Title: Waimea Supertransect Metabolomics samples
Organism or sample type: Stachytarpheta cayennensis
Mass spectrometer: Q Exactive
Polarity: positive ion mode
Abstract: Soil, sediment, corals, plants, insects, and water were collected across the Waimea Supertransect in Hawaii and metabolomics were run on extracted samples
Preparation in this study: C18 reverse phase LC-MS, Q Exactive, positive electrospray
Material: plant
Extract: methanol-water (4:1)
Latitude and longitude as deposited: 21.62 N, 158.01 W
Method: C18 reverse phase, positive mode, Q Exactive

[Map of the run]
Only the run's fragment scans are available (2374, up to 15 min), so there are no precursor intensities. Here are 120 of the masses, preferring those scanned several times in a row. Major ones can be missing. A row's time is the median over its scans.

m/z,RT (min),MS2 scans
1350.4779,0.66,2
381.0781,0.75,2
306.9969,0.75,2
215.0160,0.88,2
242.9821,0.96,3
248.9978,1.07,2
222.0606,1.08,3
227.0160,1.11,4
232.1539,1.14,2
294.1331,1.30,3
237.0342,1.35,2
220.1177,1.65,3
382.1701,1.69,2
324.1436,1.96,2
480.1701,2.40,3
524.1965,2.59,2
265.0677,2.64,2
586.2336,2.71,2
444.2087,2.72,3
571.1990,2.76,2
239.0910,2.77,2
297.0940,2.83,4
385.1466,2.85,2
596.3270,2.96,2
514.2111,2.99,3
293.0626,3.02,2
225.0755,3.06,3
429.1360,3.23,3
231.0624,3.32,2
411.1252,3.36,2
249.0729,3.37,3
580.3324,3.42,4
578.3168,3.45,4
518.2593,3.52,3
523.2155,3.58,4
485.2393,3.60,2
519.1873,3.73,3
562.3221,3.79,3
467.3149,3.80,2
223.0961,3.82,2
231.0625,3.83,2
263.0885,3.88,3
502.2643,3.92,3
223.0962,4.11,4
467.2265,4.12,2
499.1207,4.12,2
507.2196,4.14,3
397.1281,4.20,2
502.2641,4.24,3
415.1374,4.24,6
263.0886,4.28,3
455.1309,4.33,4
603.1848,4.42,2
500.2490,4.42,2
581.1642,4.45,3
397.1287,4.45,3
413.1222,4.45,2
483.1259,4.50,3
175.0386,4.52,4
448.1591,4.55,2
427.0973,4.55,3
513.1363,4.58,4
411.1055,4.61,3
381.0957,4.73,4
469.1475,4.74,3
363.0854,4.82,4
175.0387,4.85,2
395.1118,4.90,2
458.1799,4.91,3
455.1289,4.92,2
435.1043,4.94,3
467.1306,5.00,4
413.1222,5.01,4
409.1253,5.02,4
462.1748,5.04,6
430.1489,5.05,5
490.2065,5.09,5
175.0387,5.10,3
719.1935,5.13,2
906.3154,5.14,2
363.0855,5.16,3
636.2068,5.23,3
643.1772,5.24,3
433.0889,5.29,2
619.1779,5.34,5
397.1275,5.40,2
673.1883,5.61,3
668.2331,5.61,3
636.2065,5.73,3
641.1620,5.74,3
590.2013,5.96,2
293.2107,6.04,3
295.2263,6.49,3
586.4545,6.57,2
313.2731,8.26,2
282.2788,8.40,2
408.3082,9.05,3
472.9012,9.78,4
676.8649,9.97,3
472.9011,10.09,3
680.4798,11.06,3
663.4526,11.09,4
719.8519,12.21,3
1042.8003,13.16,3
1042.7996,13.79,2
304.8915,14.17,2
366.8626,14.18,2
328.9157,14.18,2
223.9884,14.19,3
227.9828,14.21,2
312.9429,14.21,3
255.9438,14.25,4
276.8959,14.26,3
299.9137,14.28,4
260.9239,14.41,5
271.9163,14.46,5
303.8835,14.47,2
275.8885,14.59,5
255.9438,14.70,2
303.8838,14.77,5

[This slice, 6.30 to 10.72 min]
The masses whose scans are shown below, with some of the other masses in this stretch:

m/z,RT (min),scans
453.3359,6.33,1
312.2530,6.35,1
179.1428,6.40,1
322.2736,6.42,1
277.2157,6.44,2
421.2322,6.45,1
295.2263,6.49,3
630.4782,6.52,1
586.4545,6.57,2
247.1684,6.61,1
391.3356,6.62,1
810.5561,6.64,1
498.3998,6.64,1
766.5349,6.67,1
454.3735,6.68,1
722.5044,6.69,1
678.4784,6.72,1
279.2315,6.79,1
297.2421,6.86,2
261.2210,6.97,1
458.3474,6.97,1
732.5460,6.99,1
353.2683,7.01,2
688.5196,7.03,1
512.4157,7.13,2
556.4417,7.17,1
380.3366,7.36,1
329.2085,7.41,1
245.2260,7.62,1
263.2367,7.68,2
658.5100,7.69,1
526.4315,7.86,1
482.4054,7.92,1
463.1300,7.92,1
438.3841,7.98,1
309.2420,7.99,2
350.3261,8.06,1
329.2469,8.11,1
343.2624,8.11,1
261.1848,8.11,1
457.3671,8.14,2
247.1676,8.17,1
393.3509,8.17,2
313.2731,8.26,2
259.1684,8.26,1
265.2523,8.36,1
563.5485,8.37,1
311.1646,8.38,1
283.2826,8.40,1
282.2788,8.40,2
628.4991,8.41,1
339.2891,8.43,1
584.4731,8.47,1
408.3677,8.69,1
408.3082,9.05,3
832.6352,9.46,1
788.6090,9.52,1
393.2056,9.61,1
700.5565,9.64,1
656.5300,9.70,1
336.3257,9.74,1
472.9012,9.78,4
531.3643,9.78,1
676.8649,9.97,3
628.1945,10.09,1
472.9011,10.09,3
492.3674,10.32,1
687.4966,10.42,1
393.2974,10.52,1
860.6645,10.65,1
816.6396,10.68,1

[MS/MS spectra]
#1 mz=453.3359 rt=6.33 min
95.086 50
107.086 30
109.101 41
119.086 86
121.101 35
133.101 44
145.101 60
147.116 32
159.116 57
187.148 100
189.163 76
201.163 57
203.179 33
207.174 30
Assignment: Tentatively C=C(C)C1CCC2(C(=O)O)CCC3(C)C(CCC4C5(C)CCC(=O)C(C)(C)C5C(O)CC43C)C12 or a related isomer (C30H46O4, [M+H-H2O]+). Confidence 0.55.
Annotated peaks: m/z 95.086 C7H11+ | m/z 107.086 C8H11+ | m/z 109.101 C8H13+ | m/z 119.086 C9H11+ | m/z 121.101 C9H13+ | m/z 133.101 C10H13+ | m/z 145.101 C11H13+ | m/z 147.116 C11H15+ | m/z 159.116 C12H15+ | m/z 187.148 C14H19+ | m/z 189.163 C14H21+ | m/z 201.163 C15H21+ | m/z 203.179 C15H23+ | m/z 207.174 C14H23O+
Possible structures (probability): C=C(C)C1CCC2(C(=O)O)CCC3(C)C(CCC4C5(C)CCC(=O)C(C)(C)C5C(O)CC43C)C12 as [M+H-H2O]+ (21%) | CC(C)C1C2CC3(CCC4(C)C(=CCC5C6(C)CCC(=O)C(C)(C)C6CCC54C)C13)C(=O)O2 as [M+H]+ (4%) | other (75%)

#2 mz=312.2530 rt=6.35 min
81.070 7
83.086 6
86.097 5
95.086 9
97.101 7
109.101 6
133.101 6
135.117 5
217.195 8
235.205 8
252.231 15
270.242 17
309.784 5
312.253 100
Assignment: The ion is C18H34NO3+. Confidence 0.99.
Annotated peaks: m/z 81.070 C6H9+ | m/z 83.086 C6H11+ | m/z 86.097 C5H12N+ | m/z 95.086 C7H11+ | m/z 97.101 C7H13+ | m/z 109.101 C8H13+ | m/z 133.101 C10H13+ | m/z 135.117 C10H15+ | m/z 217.195 C16H25+ | m/z 235.205 C16H27O+ | m/z 312.253 C18H34NO3+ (precursor)

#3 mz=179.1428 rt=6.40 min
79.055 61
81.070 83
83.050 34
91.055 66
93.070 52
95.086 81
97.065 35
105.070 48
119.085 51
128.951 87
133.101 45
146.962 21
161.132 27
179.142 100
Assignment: The ion is C12H19O+. May be an in-source fragment. Confidence 1.00.
Annotated peaks: m/z 79.055 C6H7+ | m/z 81.070 C6H9+ | m/z 83.050 C5H7O+ | m/z 91.055 C7H7+ | m/z 93.070 C7H9+ | m/z 95.086 C7H11+ | m/z 97.065 C6H9O+ | m/z 105.070 C8H9+ | m/z 119.085 C9H11+ | m/z 133.101 C10H13+ | m/z 161.132 C12H17+ | m/z 179.142 C12H19O+ (precursor)

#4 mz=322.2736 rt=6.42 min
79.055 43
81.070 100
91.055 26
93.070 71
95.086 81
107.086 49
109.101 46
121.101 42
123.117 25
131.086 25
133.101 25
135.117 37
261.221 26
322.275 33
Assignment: A weak lead: NAE 18:3, C20H35NO2, [M+H]+. Confidence 0.58.
Annotated peaks: m/z 79.055 C6H7+ | m/z 81.070 C6H9+ | m/z 91.055 C7H7+ | m/z 93.070 C7H9+ | m/z 95.086 C7H11+ | m/z 107.086 C8H11+ | m/z 109.101 C8H13+ | m/z 121.101 C9H13+ | m/z 123.117 C9H15+ | m/z 131.086 C10H11+ | m/z 133.101 C10H13+ | m/z 135.117 C10H15+ | m/z 261.221 C18H29O+ | m/z 322.275 C20H36NO2+ (precursor)

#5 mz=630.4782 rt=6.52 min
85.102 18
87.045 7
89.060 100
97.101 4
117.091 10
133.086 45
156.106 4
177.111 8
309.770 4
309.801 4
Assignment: Tentatively CCCCCCCCCCCOCCOCCOCCOCCOCCOCCOCCOCCOCCOCCO or a related isomer (C31H64O11, [M+NH4]+). Confidence 0.58. Class: Organooxygen compounds.
Annotated peaks: m/z 85.102 C6H13+ | m/z 87.045 C4H7O2+ | m/z 89.060 C4H9O2+ | m/z 117.091 C6H13O2+ | m/z 133.086 C6H13O3+

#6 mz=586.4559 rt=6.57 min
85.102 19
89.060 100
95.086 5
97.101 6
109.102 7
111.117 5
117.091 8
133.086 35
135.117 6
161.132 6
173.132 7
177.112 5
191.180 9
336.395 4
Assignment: Low-mass fragments fit 173.132 C13H17+, 161.132 C12H17+, 135.117 C10H15+, 133.086 C6H13O3+, 117.091 C6H13O2+, 111.117 C8H15+, 109.102 C8H13+, 97.101 C7H13+, 89.060 C4H9O2+. No formula scored well. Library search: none.

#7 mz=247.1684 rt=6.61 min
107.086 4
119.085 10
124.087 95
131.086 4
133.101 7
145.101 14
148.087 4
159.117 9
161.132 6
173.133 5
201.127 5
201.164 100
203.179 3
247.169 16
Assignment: Best ion formula, uncertain: C16H23O2+. This ion alone may not settle the call. Confidence 0.59.
Annotated peaks: m/z 119.085 C9H11+ | m/z 131.086 C10H11+ | m/z 133.101 C10H13+ | m/z 145.101 C11H13+ | m/z 159.117 C12H15+ | m/z 161.132 C12H17+ | m/z 173.133 C13H17+ | m/z 201.127 C14H17O+ | m/z 201.164 C15H21+ | m/z 247.169 C16H23O2+ (precursor)

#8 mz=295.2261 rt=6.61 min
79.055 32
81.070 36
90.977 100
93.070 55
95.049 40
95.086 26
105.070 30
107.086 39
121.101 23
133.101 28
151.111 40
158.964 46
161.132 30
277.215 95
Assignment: The ion is C18H31O3+. Confidence 1.00.
Annotated peaks: m/z 79.055 C6H7+ | m/z 81.070 C6H9+ | m/z 93.070 C7H9+ | m/z 95.049 C6H7O+ | m/z 95.086 C7H11+ | m/z 105.070 C8H9+ | m/z 107.086 C8H11+ | m/z 121.101 C9H13+ | m/z 133.101 C10H13+ | m/z 151.111 C10H15O+ | m/z 161.132 C12H17+

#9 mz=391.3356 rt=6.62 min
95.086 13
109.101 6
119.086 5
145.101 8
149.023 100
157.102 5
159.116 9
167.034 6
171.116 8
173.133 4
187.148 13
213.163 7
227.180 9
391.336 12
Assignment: Best ion formula, uncertain: C29H43+. May be an in-source fragment. Some main peaks are unassigned, so the spectrum may be mixed.

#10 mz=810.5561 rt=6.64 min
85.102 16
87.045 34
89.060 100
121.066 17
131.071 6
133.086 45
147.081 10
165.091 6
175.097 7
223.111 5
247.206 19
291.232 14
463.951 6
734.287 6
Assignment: Tentatively CCCCCCCCCc1ccc(OCCOCCOCCOCCOCCOCCOCCOCCOCCOCCOCCOCCOCCO)cc1 or a related isomer (C41H76O14, [M+NH4]+). Confidence 0.52.
Annotated peaks: m/z 85.102 C6H13+ | m/z 87.045 C4H7O2+ | m/z 89.060 C4H9O2+ | m/z 121.066 C8H9O+ | m/z 131.071 C6H11O3+ | m/z 133.086 C6H13O3+ | m/z 147.081 C10H11O+ | m/z 165.091 C10H13O2+ | m/z 175.097 C8H15O4+ | m/z 223.111 C16H15O+ | m/z 247.206 C17H27O+ | m/z 291.232 C19H31O2+
Possible structures for C41H76O14 [M+NH4]+ (probability): CCCCCCCCCc1ccc(OCCOCCOCCOCCOCCOCCOCCOCCOCCOCCOCCOCCOCCO)cc1 (23%) | CCCCCCC(C)(C)c1ccc(OCCOCCOCCOCCOCCOCCOCCOCCOCCOCCOCCOCCOCCO)cc1 (5%) | CCC(C)CCC(CC)c1ccc(OCCOCCOCCOCCOCCOCCOCCOCCOCCOCCOCCOCCOCCO)cc1 (5%) | CCCCCC(C)(CC)c1ccc(OCCOCCOCCOCCOCCOCCOCCOCCOCCOCCOCCOCCOCCO)cc1 (3%) | other (64%)

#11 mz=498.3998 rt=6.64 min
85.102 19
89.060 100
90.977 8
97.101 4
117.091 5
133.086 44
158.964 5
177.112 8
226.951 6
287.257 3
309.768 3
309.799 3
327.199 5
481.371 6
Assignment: Tentatively CCCCCCCCCCCOCCOCCOCCOCCOCCOCCOCCO or a related isomer (C25H52O8, [M+NH4]+). Confidence 0.67. Class: Organooxygen compounds.
Annotated peaks: m/z 85.102 C6H13+ | m/z 89.060 C4H9O2+ | m/z 117.091 C6H13O2+ | m/z 133.086 C6H13O3+ | m/z 177.112 C8H17O4+

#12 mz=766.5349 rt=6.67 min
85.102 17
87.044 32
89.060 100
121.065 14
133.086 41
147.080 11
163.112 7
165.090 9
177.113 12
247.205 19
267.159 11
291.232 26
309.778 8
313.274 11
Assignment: Low-mass fragments fit 163.112 C11H15O+, 133.086 C6H13O3+, 121.065 C8H9O+, 89.060 C4H9O2+, 87.044 C4H7O2+. No formula scored well. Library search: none.

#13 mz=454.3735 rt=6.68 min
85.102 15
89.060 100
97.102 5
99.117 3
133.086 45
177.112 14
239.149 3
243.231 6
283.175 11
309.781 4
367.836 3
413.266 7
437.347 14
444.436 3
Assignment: Tentatively CCCCCCCCCCCOCCOCCOCCOCCOCCOCCO or a related isomer (C23H48O7, [M+NH4]+). Confidence 0.65.
Annotated peaks: m/z 85.102 C6H13+ | m/z 89.060 C4H9O2+ | m/z 97.102 C7H13+ | m/z 133.086 C6H13O3+ | m/z 177.112 C8H17O4+ | m/z 283.175 C12H27O7+ | m/z 437.347 C23H49O7+

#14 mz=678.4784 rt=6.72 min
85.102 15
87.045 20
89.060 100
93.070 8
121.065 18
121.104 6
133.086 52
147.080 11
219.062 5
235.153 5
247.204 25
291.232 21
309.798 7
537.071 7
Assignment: Likely formula C35H64O11 ([M+NH4]+, ion C35H68NO11+). Confidence 0.95. Class: Phenol ethers.
Annotated peaks: m/z 85.102 C6H13+ | m/z 87.045 C4H7O2+ | m/z 89.060 C4H9O2+ | m/z 93.070 C7H9+ | m/z 121.065 C8H9O+ | m/z 133.086 C6H13O3+ | m/z 147.080 C10H11O+ | m/z 235.153 C11H23O5+ | m/z 291.232 C19H31O2+
Possible structures for C35H64O11 [M+NH4]+ (probability): CCCCCCCCCc1ccc(OCCOCCOCCOCCOCCOCCOCCOCCOCCOCCO)cc1 (29%) | CCCCCCC(C)(C)c1ccc(OCCOCCOCCOCCOCCOCCOCCOCCOCCOCCO)cc1 (14%) | CC(C)C(C)CC(C)(C)c1ccc(OCCOCCOCCOCCOCCOCCOCCOCCOCCOCCO)cc1 (6%) | CC(C)CCCCCCc1ccc(OCCOCCOCCOCCOCCOCCOCCOCCOCCOCCO)cc1 (3%) | other (48%)

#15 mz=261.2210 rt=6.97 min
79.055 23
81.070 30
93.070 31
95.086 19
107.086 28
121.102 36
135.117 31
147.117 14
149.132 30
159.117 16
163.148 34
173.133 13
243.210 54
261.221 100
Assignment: The ion is C18H29O+. Confidence 1.00.
Annotated peaks: m/z 79.055 C6H7+ | m/z 81.070 C6H9+ | m/z 93.070 C7H9+ | m/z 95.086 C7H11+ | m/z 107.086 C8H11+ | m/z 121.102 C9H13+ | m/z 135.117 C10H15+ | m/z 147.117 C11H15+ | m/z 149.132 C11H17+ | m/z 159.117 C12H15+ | m/z 163.148 C12H19+ | m/z 173.133 C13H17+ | m/z 261.221 C18H29O+ (precursor)

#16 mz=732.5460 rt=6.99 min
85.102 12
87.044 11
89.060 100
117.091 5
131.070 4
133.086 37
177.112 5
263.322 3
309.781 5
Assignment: Tentatively CCCCCCCCCCCCOCCOCCOCCOCCOCCOCCOCCOCCOCCOCCOCCOCCO or a related isomer (C36H74O13, [M+NH4]+). Confidence 0.53. Class: Organooxygen compounds.
Annotated peaks: m/z 85.102 C6H13+ | m/z 87.044 C4H7O2+ | m/z 89.060 C4H9O2+ | m/z 117.091 C6H13O2+ | m/z 133.086 C6H13O3+ | m/z 177.112 C8H17O4+

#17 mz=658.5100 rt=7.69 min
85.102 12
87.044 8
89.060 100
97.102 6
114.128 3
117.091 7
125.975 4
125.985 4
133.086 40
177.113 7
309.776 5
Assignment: Tentatively C13-Alcohol-10-ethoxylate, CCCCCCCCCCCCCOCCOCCOCCOCCOCCOCCOCCOCCOCCOCCO or a related isomer (C33H68O11, [M+NH4]+). Confidence 0.52.
Annotated peaks: m/z 85.102 C6H13+ | m/z 87.044 C4H7O2+ | m/z 89.060 C4H9O2+ | m/z 97.102 C7H13+ | m/z 117.091 C6H13O2+ | m/z 133.086 C6H13O3+ | m/z 177.113 C8H17O4+
Possible structures for C33H68O11 [M+NH4]+ (probability): C13-Alcohol-10-ethoxylate, CCCCCCCCCCCCCOCCOCCOCCOCCOCCOCCOCCOCCOCCOCCO (23%) | CC(C)CCCCCCCCCCOCCOCCOCCOCCOCCOCCOCCOCCOCCOCCO (5%) | other (72%)

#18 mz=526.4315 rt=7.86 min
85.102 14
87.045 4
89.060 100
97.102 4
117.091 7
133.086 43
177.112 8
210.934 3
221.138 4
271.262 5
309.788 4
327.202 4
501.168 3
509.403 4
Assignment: Likely formula C27H56O8 ([M+NH4]+, ion C27H60NO8+). Confidence 0.95. Class: Organooxygen compounds.
Annotated peaks: m/z 85.102 C6H13+ | m/z 97.102 C7H13+ | m/z 117.091 C6H13O2+
Possible structures for C27H56O8 [M+NH4]+ (probability): CCCCCCCCCCCCCOCCOCCOCCOCCOCCOCCOCCO (19%) | CCCCCCCCCCCC(C)OCCOCCOCCOCCOCCOCCOCCO (in silico) (10%) | other (71%)

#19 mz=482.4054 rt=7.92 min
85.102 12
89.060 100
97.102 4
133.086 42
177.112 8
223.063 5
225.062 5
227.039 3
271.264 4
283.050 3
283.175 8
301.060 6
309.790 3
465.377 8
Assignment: Likely formula C25H52O7 ([M+NH4]+, ion C25H56NO7+). Confidence 0.95. Class: Organooxygen compounds.
Annotated peaks: m/z 85.102 C6H13+ | m/z 283.175 C12H27O7+

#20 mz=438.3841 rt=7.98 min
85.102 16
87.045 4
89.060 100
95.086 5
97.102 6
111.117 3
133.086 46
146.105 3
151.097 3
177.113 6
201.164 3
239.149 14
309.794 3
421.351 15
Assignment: Low-mass fragments fit 133.086 C6H13O3+, 97.102 C7H13+, 89.060 C4H9O2+, 85.102 C6H13+. No formula scored well. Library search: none.

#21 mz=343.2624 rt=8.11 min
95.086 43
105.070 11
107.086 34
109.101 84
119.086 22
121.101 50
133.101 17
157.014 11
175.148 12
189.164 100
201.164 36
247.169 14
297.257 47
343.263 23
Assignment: The ion is C23H35O2+. Confidence 0.99. Class: Prenol lipids.
Annotated peaks: m/z 95.086 C7H11+ | m/z 105.070 C8H9+ | m/z 107.086 C8H11+ | m/z 109.101 C8H13+ | m/z 119.086 C9H11+ | m/z 121.101 C9H13+ | m/z 133.101 C10H13+ | m/z 175.148 C13H19+ | m/z 189.164 C14H21+ | m/z 201.164 C15H21+ | m/z 247.169 C16H23O2+ | m/z 343.263 C23H35O2+ (precursor)

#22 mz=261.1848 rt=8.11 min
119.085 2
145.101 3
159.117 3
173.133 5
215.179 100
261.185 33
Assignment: The ion is C17H25O2+. Confidence 1.00.
Annotated peaks: m/z 173.133 C13H17+ | m/z 215.179 C16H23+ | m/z 261.185 C17H25O2+ (precursor)

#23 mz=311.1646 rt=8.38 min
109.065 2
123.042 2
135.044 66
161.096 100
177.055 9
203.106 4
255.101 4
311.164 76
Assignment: Putatively Avobenzone (C20H22O3, [M+H]+): COc1ccc(C(=O)CC(=O)c2ccc(C(C)(C)C)cc2)cc1.
Annotated peaks: m/z 135.044 C8H7O2+ methylenedioxybenzyl or methoxybenzoyl | m/z 161.096 C11H13O+ | m/z 177.055 C10H9O3+ | m/z 203.106 C13H15O2+ | m/z 311.164 C20H23O3+ (precursor)

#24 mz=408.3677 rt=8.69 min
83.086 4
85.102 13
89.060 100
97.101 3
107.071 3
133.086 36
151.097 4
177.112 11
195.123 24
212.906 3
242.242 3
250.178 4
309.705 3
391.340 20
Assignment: Likely formula C22H46O5 ([M+NH4]+, ion C22H50NO5+). Confidence 0.91. Class: Organooxygen compounds.
Annotated peaks: m/z 83.086 C6H11+ | m/z 85.102 C6H13+ | m/z 151.097 C6H15O4+ | m/z 195.123 C8H19O5+
Possible structures for C22H46O5 [M+NH4]+ (probability): 2-[2-[2-(2-tetradecoxyethoxy)ethoxy]ethoxy]ethanol, CCCCCCCCCCCCCCOCCOCCOCCOCCO (56%) | other (44%)

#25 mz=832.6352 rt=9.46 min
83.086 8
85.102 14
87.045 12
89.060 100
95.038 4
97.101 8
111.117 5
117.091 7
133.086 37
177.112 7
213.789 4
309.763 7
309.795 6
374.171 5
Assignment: Likely formula C42H86O14 ([M+NH4]+, ion C42H90NO14+). Confidence 0.94. Class: Organooxygen compounds.
Annotated peaks: m/z 83.086 C6H11+ | m/z 85.102 C6H13+ | m/z 87.045 C4H7O2+ | m/z 89.060 C4H9O2+ | m/z 97.101 C7H13+ | m/z 111.117 C8H15+ | m/z 117.091 C6H13O2+ | m/z 133.086 C6H13O3+ | m/z 177.112 C8H17O4+

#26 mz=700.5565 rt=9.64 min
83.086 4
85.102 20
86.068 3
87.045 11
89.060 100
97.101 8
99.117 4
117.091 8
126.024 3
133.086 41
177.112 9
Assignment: Likely formula C36H74O11 ([M+NH4]+, ion C36H78NO11+). Confidence 0.96.
Annotated peaks: m/z 83.086 C6H11+ | m/z 85.102 C6H13+ | m/z 87.045 C4H7O2+ | m/z 89.060 C4H9O2+ | m/z 97.101 C7H13+ | m/z 117.091 C6H13O2+ | m/z 133.086 C6H13O3+ | m/z 177.112 C8H17O4+
Possible structures for C36H74O11 [M+NH4]+ (probability): CCCCCCCCCCCCCCCCOCCOCCOCCOCCOCCOCCOCCOCCOCCOCCO (50%) | other (50%)

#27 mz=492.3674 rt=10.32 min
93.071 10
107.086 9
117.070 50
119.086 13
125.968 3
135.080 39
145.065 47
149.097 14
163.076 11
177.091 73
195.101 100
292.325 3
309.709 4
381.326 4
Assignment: Likely formula C29H46O5 ([M+NH4]+, ion C29H50NO5+). Confidence 0.82.
Annotated peaks: m/z 93.071 C7H9+ | m/z 107.086 C8H11+ | m/z 117.070 C9H9+ | m/z 119.086 C9H11+ | m/z 135.080 C9H11O+ | m/z 145.065 C10H9O+ | m/z 149.097 C10H13O+ | m/z 163.076 C10H11O2+ | m/z 177.091 C11H13O2+ | m/z 195.101 C11H15O3+

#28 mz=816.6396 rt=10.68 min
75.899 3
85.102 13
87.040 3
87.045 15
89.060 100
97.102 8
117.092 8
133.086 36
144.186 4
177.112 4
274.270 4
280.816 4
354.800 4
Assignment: Likely formula C42H86O13 ([M+NH4]+, ion C42H90NO13+). Confidence 0.93.
Annotated peaks: m/z 85.102 C6H13+ | m/z 87.045 C4H7O2+ | m/z 89.060 C4H9O2+ | m/z 97.102 C7H13+ | m/z 117.092 C6H13O2+ | m/z 133.086 C6H13O3+ | m/z 177.112 C8H17O4+

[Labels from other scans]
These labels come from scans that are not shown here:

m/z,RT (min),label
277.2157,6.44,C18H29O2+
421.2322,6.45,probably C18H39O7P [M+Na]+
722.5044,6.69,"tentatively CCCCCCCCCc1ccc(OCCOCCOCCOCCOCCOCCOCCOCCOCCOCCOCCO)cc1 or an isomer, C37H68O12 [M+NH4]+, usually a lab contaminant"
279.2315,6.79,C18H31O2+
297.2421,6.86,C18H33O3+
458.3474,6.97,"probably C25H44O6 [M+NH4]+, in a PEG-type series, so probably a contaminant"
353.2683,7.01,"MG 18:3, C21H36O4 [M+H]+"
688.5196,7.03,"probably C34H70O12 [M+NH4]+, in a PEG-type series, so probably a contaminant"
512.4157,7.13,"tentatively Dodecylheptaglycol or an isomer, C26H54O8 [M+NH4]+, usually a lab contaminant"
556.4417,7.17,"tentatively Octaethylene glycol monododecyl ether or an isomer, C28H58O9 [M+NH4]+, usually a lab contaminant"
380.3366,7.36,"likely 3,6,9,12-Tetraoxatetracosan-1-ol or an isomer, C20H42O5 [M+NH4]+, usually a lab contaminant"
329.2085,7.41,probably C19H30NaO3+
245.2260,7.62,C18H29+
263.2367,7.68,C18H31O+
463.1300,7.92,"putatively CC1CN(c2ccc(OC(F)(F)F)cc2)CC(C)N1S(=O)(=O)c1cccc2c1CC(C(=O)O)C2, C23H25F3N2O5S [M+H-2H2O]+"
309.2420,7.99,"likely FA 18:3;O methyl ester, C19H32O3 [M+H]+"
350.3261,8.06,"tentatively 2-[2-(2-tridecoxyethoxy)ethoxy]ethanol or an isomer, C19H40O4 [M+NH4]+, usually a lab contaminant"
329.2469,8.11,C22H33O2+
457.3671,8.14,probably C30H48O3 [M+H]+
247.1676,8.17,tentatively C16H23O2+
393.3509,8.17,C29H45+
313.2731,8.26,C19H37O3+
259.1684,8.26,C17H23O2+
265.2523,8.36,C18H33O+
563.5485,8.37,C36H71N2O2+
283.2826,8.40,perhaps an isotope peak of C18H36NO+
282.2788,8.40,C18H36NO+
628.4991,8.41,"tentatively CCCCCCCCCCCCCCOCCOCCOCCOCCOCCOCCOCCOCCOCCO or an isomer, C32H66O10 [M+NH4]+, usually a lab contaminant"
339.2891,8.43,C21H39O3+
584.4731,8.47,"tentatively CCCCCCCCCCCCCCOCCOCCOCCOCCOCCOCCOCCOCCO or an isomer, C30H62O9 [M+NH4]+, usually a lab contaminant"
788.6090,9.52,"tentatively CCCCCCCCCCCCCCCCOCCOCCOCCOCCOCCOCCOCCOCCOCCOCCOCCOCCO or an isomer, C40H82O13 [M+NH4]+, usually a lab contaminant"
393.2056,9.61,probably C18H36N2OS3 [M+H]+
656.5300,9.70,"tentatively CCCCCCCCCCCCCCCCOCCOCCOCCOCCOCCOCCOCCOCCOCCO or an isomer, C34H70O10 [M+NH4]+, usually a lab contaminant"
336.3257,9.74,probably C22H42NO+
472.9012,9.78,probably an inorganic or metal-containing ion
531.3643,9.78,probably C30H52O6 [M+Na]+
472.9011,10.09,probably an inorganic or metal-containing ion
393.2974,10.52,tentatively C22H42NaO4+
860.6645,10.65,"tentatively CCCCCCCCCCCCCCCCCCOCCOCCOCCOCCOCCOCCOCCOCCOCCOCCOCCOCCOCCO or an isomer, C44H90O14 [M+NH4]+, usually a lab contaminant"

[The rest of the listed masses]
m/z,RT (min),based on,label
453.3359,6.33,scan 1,"tentatively C=C(C)C1CCC2(C(=O)O)CCC3(C)C(CCC4C5(C)CCC(=O)C(C)(C)C5C(O)CC43C)C12 or an isomer, C30H46O4 [M+H-H2O]+"
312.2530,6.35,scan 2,C18H34NO3+
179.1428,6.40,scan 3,C12H19O+
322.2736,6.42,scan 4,"tentatively NAE 18:3, C20H35NO2 [M+H]+"
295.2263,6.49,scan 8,C18H31O3+
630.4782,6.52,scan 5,"tentatively CCCCCCCCCCCOCCOCCOCCOCCOCCOCCOCCOCCOCCOCCO or an isomer, C31H64O11 [M+NH4]+, usually a lab contaminant"
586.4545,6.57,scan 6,unknown
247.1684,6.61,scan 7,tentatively C16H23O2+
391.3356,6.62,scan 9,tentatively C29H43+ (the spectrum may be mixed)
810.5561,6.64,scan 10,"tentatively CCCCCCCCCc1ccc(OCCOCCOCCOCCOCCOCCOCCOCCOCCOCCOCCOCCOCCO)cc1 or an isomer, C41H76O14 [M+NH4]+, usually a lab contaminant"
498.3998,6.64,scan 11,"tentatively CCCCCCCCCCCOCCOCCOCCOCCOCCOCCOCCO or an isomer, C25H52O8 [M+NH4]+, usually a lab contaminant"
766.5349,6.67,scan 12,unknown
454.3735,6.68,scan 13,"tentatively CCCCCCCCCCCOCCOCCOCCOCCOCCOCCO or an isomer, C23H48O7 [M+NH4]+, usually a lab contaminant"
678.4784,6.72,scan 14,"probably C35H64O11 [M+NH4]+, in a PEG-type series, so probably a contaminant"
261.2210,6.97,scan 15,C18H29O+
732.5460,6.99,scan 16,"tentatively CCCCCCCCCCCCOCCOCCOCCOCCOCCOCCOCCOCCOCCOCCOCCOCCO or an isomer, C36H74O13 [M+NH4]+, usually a lab contaminant"
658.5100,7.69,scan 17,"tentatively C13-Alcohol-10-ethoxylate or an isomer, C33H68O11 [M+NH4]+, usually a lab contaminant"
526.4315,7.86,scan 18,probably C27H56O8 [M+NH4]+
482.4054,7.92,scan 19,probably C25H52O7 [M+NH4]+
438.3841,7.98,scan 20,unknown
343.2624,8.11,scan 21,C23H35O2+
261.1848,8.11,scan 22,C17H25O2+
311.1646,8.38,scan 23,"putatively Avobenzone, C20H22O3 [M+H]+"
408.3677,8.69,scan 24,probably C22H46O5 [M+NH4]+
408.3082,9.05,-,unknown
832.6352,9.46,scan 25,probably C42H86O14 [M+NH4]+
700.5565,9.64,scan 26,probably C36H74O11 [M+NH4]+
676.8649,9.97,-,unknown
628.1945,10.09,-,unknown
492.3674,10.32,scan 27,probably C29H46O5 [M+NH4]+
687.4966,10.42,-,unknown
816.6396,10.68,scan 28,probably C42H86O13 [M+NH4]+